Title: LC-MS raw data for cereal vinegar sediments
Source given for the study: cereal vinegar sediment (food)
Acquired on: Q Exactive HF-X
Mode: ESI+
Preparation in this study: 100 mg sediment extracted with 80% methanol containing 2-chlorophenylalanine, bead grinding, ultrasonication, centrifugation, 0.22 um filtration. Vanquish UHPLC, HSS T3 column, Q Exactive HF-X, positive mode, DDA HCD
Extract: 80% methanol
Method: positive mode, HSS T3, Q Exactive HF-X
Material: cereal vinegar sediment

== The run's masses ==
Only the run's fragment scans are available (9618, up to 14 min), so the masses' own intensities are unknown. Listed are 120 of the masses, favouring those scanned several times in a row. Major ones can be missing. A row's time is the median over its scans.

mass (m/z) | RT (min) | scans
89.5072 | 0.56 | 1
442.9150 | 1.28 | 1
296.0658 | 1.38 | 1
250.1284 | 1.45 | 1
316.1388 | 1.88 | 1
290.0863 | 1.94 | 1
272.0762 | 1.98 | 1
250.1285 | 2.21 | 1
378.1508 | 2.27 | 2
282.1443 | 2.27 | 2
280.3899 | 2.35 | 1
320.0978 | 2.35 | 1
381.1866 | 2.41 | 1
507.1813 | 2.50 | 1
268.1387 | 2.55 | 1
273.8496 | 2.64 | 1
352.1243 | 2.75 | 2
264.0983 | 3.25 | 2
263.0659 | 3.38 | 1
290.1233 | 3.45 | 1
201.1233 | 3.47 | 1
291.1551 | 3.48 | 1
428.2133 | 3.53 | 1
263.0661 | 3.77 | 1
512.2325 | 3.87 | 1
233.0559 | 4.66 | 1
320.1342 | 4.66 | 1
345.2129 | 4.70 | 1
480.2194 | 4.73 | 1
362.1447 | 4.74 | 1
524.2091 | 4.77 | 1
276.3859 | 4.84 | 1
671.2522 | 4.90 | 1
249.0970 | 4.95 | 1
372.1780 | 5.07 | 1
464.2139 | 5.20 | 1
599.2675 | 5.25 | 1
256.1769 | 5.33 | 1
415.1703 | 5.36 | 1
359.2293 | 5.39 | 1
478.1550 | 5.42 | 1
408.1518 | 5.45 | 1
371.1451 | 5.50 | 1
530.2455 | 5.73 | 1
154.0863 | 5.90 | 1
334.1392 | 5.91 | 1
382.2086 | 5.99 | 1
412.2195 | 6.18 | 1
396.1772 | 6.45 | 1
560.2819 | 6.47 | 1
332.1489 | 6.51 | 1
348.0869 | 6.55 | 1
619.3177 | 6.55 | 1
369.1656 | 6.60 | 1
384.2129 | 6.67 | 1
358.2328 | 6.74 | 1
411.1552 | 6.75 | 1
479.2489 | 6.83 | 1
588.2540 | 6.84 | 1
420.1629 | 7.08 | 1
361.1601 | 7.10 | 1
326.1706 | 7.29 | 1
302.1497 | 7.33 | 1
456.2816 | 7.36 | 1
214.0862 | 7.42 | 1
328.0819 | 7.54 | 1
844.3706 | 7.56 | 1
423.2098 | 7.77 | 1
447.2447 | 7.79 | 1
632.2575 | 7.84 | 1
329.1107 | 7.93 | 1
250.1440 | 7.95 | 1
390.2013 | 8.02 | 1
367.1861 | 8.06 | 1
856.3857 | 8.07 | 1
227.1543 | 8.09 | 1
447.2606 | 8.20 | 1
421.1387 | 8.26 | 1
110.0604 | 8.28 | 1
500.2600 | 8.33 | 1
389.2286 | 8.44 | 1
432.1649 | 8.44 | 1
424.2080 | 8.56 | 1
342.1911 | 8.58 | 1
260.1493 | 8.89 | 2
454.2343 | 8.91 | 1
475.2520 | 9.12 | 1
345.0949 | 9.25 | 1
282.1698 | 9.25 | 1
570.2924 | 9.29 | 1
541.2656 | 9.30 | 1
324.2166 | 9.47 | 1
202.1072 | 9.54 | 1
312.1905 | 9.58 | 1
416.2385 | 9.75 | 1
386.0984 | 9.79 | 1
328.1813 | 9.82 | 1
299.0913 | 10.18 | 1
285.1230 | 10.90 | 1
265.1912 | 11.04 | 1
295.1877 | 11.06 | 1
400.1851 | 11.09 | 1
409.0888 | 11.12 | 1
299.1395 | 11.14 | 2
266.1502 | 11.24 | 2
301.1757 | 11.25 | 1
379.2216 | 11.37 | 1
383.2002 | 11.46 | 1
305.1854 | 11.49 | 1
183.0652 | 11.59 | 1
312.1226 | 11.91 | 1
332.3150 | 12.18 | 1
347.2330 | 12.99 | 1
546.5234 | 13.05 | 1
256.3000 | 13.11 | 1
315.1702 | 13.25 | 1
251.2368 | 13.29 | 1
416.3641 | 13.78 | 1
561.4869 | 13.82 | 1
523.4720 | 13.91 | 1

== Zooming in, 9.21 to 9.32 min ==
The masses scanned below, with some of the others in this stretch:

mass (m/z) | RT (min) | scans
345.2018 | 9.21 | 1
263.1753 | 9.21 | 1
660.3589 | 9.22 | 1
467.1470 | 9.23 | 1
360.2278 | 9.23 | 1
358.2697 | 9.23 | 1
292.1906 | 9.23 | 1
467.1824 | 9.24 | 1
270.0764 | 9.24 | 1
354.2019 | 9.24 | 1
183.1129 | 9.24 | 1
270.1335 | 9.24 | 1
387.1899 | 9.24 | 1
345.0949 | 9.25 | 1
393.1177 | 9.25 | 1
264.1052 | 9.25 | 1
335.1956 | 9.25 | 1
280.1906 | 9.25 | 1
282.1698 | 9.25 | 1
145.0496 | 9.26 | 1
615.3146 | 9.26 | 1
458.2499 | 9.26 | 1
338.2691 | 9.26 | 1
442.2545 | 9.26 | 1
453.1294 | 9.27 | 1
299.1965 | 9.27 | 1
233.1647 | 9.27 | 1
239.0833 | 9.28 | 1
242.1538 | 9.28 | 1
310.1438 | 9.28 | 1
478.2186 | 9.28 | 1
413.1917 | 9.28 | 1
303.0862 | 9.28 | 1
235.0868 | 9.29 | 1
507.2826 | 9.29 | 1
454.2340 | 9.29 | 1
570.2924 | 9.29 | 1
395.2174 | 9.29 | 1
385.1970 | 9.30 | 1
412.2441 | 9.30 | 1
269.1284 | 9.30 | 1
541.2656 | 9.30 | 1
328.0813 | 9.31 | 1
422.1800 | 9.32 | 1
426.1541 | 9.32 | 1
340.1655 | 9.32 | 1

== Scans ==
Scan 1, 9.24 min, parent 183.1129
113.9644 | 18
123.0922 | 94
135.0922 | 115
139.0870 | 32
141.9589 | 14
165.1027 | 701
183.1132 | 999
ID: Composition C9H15N2O2+; not identified further.
Peaks:
  123.0922: C7H11N2+ loss of C2H4O2
  135.0922: C8H11N2+ loss of CH4O2
  139.0870: C7H11N2O+ loss of C2H4O
  165.1027: C9H13N2O+ loss of H2O
  183.1132: precursor

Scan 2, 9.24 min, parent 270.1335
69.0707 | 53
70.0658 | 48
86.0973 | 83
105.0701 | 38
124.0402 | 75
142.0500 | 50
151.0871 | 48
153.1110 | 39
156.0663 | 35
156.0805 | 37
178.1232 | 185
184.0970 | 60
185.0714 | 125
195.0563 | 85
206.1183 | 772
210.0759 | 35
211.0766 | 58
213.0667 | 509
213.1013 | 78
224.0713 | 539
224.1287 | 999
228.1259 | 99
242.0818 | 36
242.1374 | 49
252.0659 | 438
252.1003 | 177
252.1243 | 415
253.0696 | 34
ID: Ion C13H20NO5+, likely [M+H]+ of C13H19NO5; structure open.
Peaks:
  69.0707: C5H9+
  70.0658: C4H8N+
  86.0973: C5H12N+ loss of C8H8O5
  124.0402: C6H6NO2+ loss of C7H14O3
  142.0500: C6H8NO3+ loss of C7H12O2
  178.1232: C11H16NO+ loss of C2H4O4
  184.0970: C9H14NO3+ loss of C4H6O2
  206.1183: C12H16NO2+ loss of CH2O2 + H2O
  224.1287: C12H18NO3+ loss of CH2O2
  252.1003: C13H16O5+•
  252.1243: C13H18NO4+ loss of H2O

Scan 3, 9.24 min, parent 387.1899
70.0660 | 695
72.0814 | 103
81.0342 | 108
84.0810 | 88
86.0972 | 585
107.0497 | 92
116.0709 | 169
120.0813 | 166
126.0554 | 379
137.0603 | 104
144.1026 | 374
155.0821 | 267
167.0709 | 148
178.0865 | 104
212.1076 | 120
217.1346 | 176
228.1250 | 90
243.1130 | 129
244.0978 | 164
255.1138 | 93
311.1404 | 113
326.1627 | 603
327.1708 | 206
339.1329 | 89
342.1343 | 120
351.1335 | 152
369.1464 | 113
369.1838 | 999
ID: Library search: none. Formula: undetermined. Mass differences fit C2H7N to 342.1343, C2H4O2 to 327.1708. By mass alone: 155.0821 C7H11N2O2+, 144.1026 C7H14NO2+, 126.0554 C6H8NO2+, 120.0813 C8H10N+, 116.0709 C5H10NO2+, 107.0497 C7H7O+, 86.0972 C5H12N+, 84.0810 C5H10N+, 81.0342 C5H5O+, 72.0814 C4H10N+, 70.0660 C4H8N+.

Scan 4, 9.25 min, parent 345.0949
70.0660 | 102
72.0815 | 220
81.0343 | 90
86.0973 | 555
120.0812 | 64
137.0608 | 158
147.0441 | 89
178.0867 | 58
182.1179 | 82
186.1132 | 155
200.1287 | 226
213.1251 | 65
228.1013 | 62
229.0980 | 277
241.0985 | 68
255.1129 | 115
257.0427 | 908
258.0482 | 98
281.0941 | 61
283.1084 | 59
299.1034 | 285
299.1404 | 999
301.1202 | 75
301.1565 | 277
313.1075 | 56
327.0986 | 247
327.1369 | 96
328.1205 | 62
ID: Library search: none. Formula: undetermined. By mass alone: 137.0608 C8H9O2+, 120.0812 C8H10N+, 86.0973 C5H12N+, 81.0343 C5H5O+, 72.0815 C4H10N+, 70.0660 C4H8N+.

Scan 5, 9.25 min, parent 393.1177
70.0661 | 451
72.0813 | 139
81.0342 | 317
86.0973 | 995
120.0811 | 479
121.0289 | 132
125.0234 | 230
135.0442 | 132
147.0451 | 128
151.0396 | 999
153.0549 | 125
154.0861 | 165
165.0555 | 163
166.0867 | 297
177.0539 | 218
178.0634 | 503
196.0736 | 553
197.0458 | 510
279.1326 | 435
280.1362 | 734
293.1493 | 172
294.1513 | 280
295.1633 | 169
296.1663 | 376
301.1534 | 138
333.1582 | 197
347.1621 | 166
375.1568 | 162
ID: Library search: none. Formula: undetermined. By mass alone: 120.0811 C8H10N+, 86.0973 C5H12N+, 81.0342 C5H5O+, 72.0813 C4H10N+.

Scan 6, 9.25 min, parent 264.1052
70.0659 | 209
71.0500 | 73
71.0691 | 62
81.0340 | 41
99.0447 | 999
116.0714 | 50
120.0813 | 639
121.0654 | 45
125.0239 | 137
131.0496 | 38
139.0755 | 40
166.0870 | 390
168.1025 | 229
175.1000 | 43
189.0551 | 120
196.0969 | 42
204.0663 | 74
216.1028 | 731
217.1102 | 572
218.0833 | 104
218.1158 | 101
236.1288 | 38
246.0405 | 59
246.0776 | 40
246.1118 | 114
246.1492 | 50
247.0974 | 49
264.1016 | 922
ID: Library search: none. Candidate ion formulas, none certain: C14H18NO2S+, score 0.83. The first would be C14H17NO2S as [M+H]+. Assuming C14H18NO2S+: peaks explained: 216.1028 C13H14NO2+, 168.1025 C9H14NO2+, 166.0870 C9H12NO2+, 121.0654 C8H9O+, 120.0813 C8H10N+, 116.0714 C5H10NO2+, 99.0447 C5H7O2+, 81.0340 C5H5O+, 71.0500 C4H7O+, 70.0659 C4H8N+. Mass differences fit CH4S to 216.1028.

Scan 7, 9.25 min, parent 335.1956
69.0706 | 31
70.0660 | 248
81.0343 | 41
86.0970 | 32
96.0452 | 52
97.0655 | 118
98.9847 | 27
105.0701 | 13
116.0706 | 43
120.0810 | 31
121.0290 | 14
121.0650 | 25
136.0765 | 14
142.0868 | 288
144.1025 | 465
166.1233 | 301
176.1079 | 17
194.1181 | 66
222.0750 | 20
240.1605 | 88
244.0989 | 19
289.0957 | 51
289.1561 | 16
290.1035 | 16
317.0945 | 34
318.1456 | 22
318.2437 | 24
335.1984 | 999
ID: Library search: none. Candidate ion formulas, none certain: C18H27N2O4+, score 0.25. By mass alone: 166.1233 C10H16NO+, 144.1025 C7H14NO2+, 142.0868 C7H12NO2+, 121.0650 C8H9O+, 120.0810 C8H10N+, 116.0706 C5H10NO2+, 97.0655 C6H9O+, 96.0452 C5H6NO+, 86.0970 C5H12N+, 81.0343 C5H5O+, 70.0660 C4H8N+, 69.0706 C5H9+.

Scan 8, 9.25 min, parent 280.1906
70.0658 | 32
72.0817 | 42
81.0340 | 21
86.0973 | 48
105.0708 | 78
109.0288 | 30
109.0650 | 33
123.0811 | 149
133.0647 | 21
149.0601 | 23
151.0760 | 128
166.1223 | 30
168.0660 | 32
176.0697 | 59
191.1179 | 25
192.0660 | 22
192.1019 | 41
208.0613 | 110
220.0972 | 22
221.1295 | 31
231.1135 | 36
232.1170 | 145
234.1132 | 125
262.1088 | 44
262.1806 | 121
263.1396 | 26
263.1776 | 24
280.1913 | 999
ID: Composition C16H26NO3+; not identified further.
Peaks:
  70.0658: C4H8N+
  72.0817: C4H10N+
  81.0340: C5H5O+ loss of C11H21NO2
  86.0973: C5H12N+ loss of C11H14O3
  105.0708: C8H9+ loss of C8H17NO3
  109.0288: C6H5O2+ loss of C10H21NO
  109.0650: C7H9O+ loss of C9H17NO2
  123.0811: C8H11O+ loss of C8H15NO2
  133.0647: C9H9O+ loss of C7H17NO2
  149.0601: C9H9O2+ loss of C7H17NO
  151.0760: C9H11O2+ loss of C7H15NO
  168.0660: C8H10NO3+ loss of C8H16
  192.1019: C11H14NO2+ loss of C5H12O
  262.1806: C16H24NO2+ loss of H2O
  280.1913: precursor

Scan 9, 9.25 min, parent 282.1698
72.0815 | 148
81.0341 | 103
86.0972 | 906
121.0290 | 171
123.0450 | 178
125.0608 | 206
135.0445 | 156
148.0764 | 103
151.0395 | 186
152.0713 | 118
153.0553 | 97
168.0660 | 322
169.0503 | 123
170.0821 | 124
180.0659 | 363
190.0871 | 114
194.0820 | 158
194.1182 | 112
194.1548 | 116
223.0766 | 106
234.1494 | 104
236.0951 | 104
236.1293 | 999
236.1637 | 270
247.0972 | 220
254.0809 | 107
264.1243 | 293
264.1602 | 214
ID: Ion C15H24NO4+, likely [M+H]+ of C15H23NO4; structure open.
Peaks:
  72.0815: C4H10N+
  81.0341: C5H5O+
  86.0972: C5H12N+ loss of C10H12O4
  121.0290: C7H5O2+ loss of C8H19NO2
  123.0450: C7H7O2+ loss of C8H17NO2
  125.0608: C7H9O2+ loss of C8H15NO2
  135.0445: C8H7O2+ loss of C7H17NO2
  148.0764: C9H10NO+ loss of C6H14O3
  151.0395: C8H7O3+ loss of C7H17NO
  152.0713: C8H10NO2+ loss of C7H14O2
  153.0553: C8H9O3+ loss of C7H15NO
  168.0660: C8H10NO3+ loss of C7H14O
  169.0503: C8H9O4+ loss of C7H15N
  170.0821: C8H12NO3+ loss of C7H12O
  180.0659: C9H10NO3+ loss of C6H14O
  194.0820: C10H12NO3+ loss of C5H12O
  194.1182: C11H16NO2+ loss of C4H8O2
  194.1548: C12H20NO+ loss of C3H4O3
  234.1494: C14H20NO2+ loss of CH4O2
  236.1293: C13H18NO3+ loss of C2H6O
  264.1602: C15H22NO3+ loss of H2O

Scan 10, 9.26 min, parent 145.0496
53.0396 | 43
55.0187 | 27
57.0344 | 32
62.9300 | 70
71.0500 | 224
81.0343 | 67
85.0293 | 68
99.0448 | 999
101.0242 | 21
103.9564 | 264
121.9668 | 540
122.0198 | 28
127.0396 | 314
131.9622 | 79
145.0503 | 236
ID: Composition C6H9O4+; not identified further.
Peaks:
  53.0396: C4H5+ loss of C2H4O4
  71.0500: C4H7O+ loss of C2H2O3
  81.0343: C5H5O+ loss of CH2O2 + H2O
  85.0293: C4H5O2+ loss of C2H4O2
  99.0448: C5H7O2+ loss of CH2O2
  127.0396: C6H7O3+ loss of H2O
  145.0503: precursor

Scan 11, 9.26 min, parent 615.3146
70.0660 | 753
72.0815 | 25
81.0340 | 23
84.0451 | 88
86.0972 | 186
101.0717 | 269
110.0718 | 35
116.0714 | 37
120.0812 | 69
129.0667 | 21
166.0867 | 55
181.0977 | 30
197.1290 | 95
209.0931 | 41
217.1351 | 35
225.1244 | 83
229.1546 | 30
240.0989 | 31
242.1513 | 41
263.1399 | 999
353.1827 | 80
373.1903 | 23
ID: Ion C30H43N6O8+, likely [M+H]+ of C30H42N6O8; structure open.
Peaks:
  70.0660: C4H8N+
  84.0451: C4H6NO+
  86.0972: C5H12N+
  101.0717: C4H9N2O+
  120.0812: C8H10N+
  166.0867: C9H12NO2+
  197.1290: C10H17N2O2+
  209.0931: C10H13N2O3+
  225.1244: C11H17N2O3+
  242.1513: C11H20N3O3+
  263.1399: C14H19N2O3+
  353.1827: C16H25N4O5+

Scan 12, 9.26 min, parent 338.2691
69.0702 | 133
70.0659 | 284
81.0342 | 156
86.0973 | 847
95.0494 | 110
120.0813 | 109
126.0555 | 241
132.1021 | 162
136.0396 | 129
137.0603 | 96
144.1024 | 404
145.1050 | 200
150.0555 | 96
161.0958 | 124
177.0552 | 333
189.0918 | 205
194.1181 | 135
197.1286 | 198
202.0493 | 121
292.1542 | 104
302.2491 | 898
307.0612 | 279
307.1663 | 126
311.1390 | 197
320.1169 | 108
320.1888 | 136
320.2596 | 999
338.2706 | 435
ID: Composition C20H36NO3+; not identified further.
Peaks:
  69.0702: C5H9+
  70.0659: C4H8N+
  81.0342: C5H5O+
  86.0973: C5H12N+
  95.0494: C6H7O+
  120.0813: C8H10N+
  126.0555: C6H8NO2+
  132.1021: C6H14NO2+
  136.0396: C7H6NO2+
  137.0603: C8H9O2+
  144.1024: C7H14NO2+ loss of C13H22O
  150.0555: C8H8NO2+
  194.1181: C11H16NO2+ loss of C9H20O
  302.2491: C20H32NO+ loss of 2 H2O
  320.2596: C20H34NO2+ loss of H2O
  338.2706: precursor

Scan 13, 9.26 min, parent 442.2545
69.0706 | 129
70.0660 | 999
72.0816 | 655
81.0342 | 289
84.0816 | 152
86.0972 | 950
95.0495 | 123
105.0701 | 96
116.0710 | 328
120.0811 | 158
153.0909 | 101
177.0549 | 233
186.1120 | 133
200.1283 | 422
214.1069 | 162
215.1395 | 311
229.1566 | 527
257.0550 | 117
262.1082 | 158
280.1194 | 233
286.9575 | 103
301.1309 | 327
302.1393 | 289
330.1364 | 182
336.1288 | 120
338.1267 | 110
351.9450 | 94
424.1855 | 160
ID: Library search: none. Formula: undetermined. By mass alone: 120.0811 C8H10N+, 116.0710 C5H10NO2+, 105.0701 C8H9+, 95.0495 C6H7O+, 86.0972 C5H12N+, 84.0816 C5H10N+, 81.0342 C5H5O+, 72.0816 C4H10N+, 70.0660 C4H8N+, 69.0706 C5H9+.

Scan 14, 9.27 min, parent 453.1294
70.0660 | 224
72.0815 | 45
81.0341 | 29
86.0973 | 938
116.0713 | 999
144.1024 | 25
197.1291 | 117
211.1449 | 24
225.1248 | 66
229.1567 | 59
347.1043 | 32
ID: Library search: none. Candidate ion formulas, none certain: C23H21N2O8+, score 0.58. The first would be C23H20N2O8 as [M+H]+. Assuming C23H21N2O8+: fragments: 116.0713 C5H10NO2+, 86.0973 C5H12N+, 72.0815 C4H10N+, 70.0660 C4H8N+.

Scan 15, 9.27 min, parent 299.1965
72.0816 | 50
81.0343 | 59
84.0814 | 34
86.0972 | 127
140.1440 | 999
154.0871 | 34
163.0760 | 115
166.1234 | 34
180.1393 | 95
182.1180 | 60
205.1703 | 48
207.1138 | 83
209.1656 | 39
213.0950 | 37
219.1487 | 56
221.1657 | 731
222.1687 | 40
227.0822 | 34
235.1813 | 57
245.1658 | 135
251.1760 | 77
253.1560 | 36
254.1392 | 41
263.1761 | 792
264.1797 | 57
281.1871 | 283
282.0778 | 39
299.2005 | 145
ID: Best ion formula, uncertain: C15H27N2O4+.
Peaks:
  72.0816: C4H10N+
  81.0343: C5H5O+
  86.0972: C5H12N+
  140.1440: C9H18N+ loss of C6H9NO4
  163.0760: C10H11O2+
  180.1393: C11H18NO+ loss of C4H9NO3
  182.1180: C10H16NO2+ loss of C5H11NO2
  205.1703: C13H21N2+ loss of C2H6O4
  221.1657: C13H21N2O+ loss of C2H6O3
  235.1813: C14H23N2O+ loss of CH2O2 + H2O
  245.1658: C15H21N2O+ loss of 3 H2O
  251.1760: C14H23N2O2+ loss of CH4O2
  254.1392: C13H20NO4+ loss of C2H7N
  263.1761: C15H23N2O2+ loss of 2 H2O
  281.1871: C15H25N2O3+ loss of H2O
  299.2005: precursor

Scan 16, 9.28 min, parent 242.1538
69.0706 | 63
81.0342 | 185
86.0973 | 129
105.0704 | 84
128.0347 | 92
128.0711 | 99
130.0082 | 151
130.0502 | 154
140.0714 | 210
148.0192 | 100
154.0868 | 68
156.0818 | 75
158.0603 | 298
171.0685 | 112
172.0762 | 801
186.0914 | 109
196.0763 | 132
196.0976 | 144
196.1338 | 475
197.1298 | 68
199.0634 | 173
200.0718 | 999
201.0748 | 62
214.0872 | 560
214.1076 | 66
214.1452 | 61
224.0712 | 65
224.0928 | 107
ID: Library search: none. Formula: undetermined. Mass differences fit C4H8 to 186.0914. By mass alone: 156.0818 C11H10N+, 105.0704 C8H9+, 86.0973 C5H12N+, 81.0342 C5H5O+, 69.0706 C5H9+.

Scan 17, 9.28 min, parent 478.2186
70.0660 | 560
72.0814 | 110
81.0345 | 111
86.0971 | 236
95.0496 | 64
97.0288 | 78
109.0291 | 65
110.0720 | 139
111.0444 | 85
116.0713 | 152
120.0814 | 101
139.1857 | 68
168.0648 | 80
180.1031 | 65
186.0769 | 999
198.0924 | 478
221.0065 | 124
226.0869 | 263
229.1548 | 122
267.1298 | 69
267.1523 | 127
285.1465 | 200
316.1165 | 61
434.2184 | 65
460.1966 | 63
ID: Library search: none. Formula: undetermined. By mass alone: 120.0814 C8H10N+, 116.0713 C5H10NO2+, 111.0444 C6H7O2+, 110.0720 C5H8N3+, 109.0291 C6H5O2+, 97.0288 C5H5O2+, 95.0496 C6H7O+, 86.0971 C5H12N+, 81.0345 C5H5O+, 72.0814 C4H10N+, 70.0660 C4H8N+.

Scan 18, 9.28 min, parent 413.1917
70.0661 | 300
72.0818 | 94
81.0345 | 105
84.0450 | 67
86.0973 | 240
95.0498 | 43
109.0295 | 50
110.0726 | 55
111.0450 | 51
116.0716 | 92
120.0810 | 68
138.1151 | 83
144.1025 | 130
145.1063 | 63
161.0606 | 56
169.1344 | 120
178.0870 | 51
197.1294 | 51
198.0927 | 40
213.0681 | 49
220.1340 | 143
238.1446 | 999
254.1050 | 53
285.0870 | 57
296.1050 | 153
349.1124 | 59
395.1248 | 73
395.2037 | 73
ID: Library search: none. Candidate ion formulas, none certain: C19H29N2O8+, score 0.38. By mass alone: 169.1344 C9H17N2O+, 144.1025 C7H14NO2+, 120.0810 C8H10N+, 116.0716 C5H10NO2+, 111.0450 C6H7O2+, 86.0973 C5H12N+, 84.0450 C4H6NO+, 81.0345 C5H5O+, 70.0661 C4H8N+.

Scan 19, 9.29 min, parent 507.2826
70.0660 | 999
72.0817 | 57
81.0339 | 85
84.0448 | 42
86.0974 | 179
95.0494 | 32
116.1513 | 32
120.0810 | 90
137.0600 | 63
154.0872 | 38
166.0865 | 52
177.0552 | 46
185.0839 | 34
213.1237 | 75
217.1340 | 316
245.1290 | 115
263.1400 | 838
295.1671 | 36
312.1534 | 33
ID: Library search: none. Formula: undetermined. By mass alone: 120.0810 C8H10N+, 86.0974 C5H12N+, 81.0339 C5H5O+, 72.0817 C4H10N+, 70.0660 C4H8N+.

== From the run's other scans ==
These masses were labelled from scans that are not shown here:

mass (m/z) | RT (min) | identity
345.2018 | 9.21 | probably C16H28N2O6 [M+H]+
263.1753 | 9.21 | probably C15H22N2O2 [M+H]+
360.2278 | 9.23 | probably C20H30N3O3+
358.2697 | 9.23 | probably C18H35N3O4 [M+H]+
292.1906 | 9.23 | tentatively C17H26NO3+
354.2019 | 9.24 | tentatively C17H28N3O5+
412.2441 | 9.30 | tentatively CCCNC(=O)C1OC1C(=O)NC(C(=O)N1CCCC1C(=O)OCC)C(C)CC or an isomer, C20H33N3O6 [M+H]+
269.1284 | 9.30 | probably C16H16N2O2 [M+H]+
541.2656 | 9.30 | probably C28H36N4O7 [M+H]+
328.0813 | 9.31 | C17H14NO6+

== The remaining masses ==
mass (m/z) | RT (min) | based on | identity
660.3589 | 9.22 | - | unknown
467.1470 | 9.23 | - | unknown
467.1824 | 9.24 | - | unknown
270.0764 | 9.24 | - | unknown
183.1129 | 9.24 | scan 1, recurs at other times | C9H15N2O2+ (perhaps background, or a peak's tail)
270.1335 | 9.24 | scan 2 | probably C13H19NO5 [M+H]+
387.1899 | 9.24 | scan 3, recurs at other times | unknown (perhaps background, or a peak's tail)
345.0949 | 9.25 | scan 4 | unknown
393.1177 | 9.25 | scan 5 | unknown
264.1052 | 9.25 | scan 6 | unknown
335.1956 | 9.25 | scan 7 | unknown
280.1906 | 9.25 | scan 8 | C16H26NO3+
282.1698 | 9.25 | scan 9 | probably C15H23NO4 [M+H]+
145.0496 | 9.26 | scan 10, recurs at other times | C6H9O4+ (perhaps background, or a peak's tail)
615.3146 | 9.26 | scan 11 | probably C30H42N6O8 [M+H]+
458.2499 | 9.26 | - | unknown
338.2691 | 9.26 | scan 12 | C20H36NO3+
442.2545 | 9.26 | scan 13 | unknown
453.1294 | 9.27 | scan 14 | unknown
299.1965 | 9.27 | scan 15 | tentatively C15H27N2O4+
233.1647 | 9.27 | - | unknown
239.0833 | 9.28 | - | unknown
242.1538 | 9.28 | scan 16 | unknown
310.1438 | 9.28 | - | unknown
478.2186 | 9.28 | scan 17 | unknown
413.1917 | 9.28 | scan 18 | unknown
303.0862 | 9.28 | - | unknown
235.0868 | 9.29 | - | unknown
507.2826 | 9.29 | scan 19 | unknown
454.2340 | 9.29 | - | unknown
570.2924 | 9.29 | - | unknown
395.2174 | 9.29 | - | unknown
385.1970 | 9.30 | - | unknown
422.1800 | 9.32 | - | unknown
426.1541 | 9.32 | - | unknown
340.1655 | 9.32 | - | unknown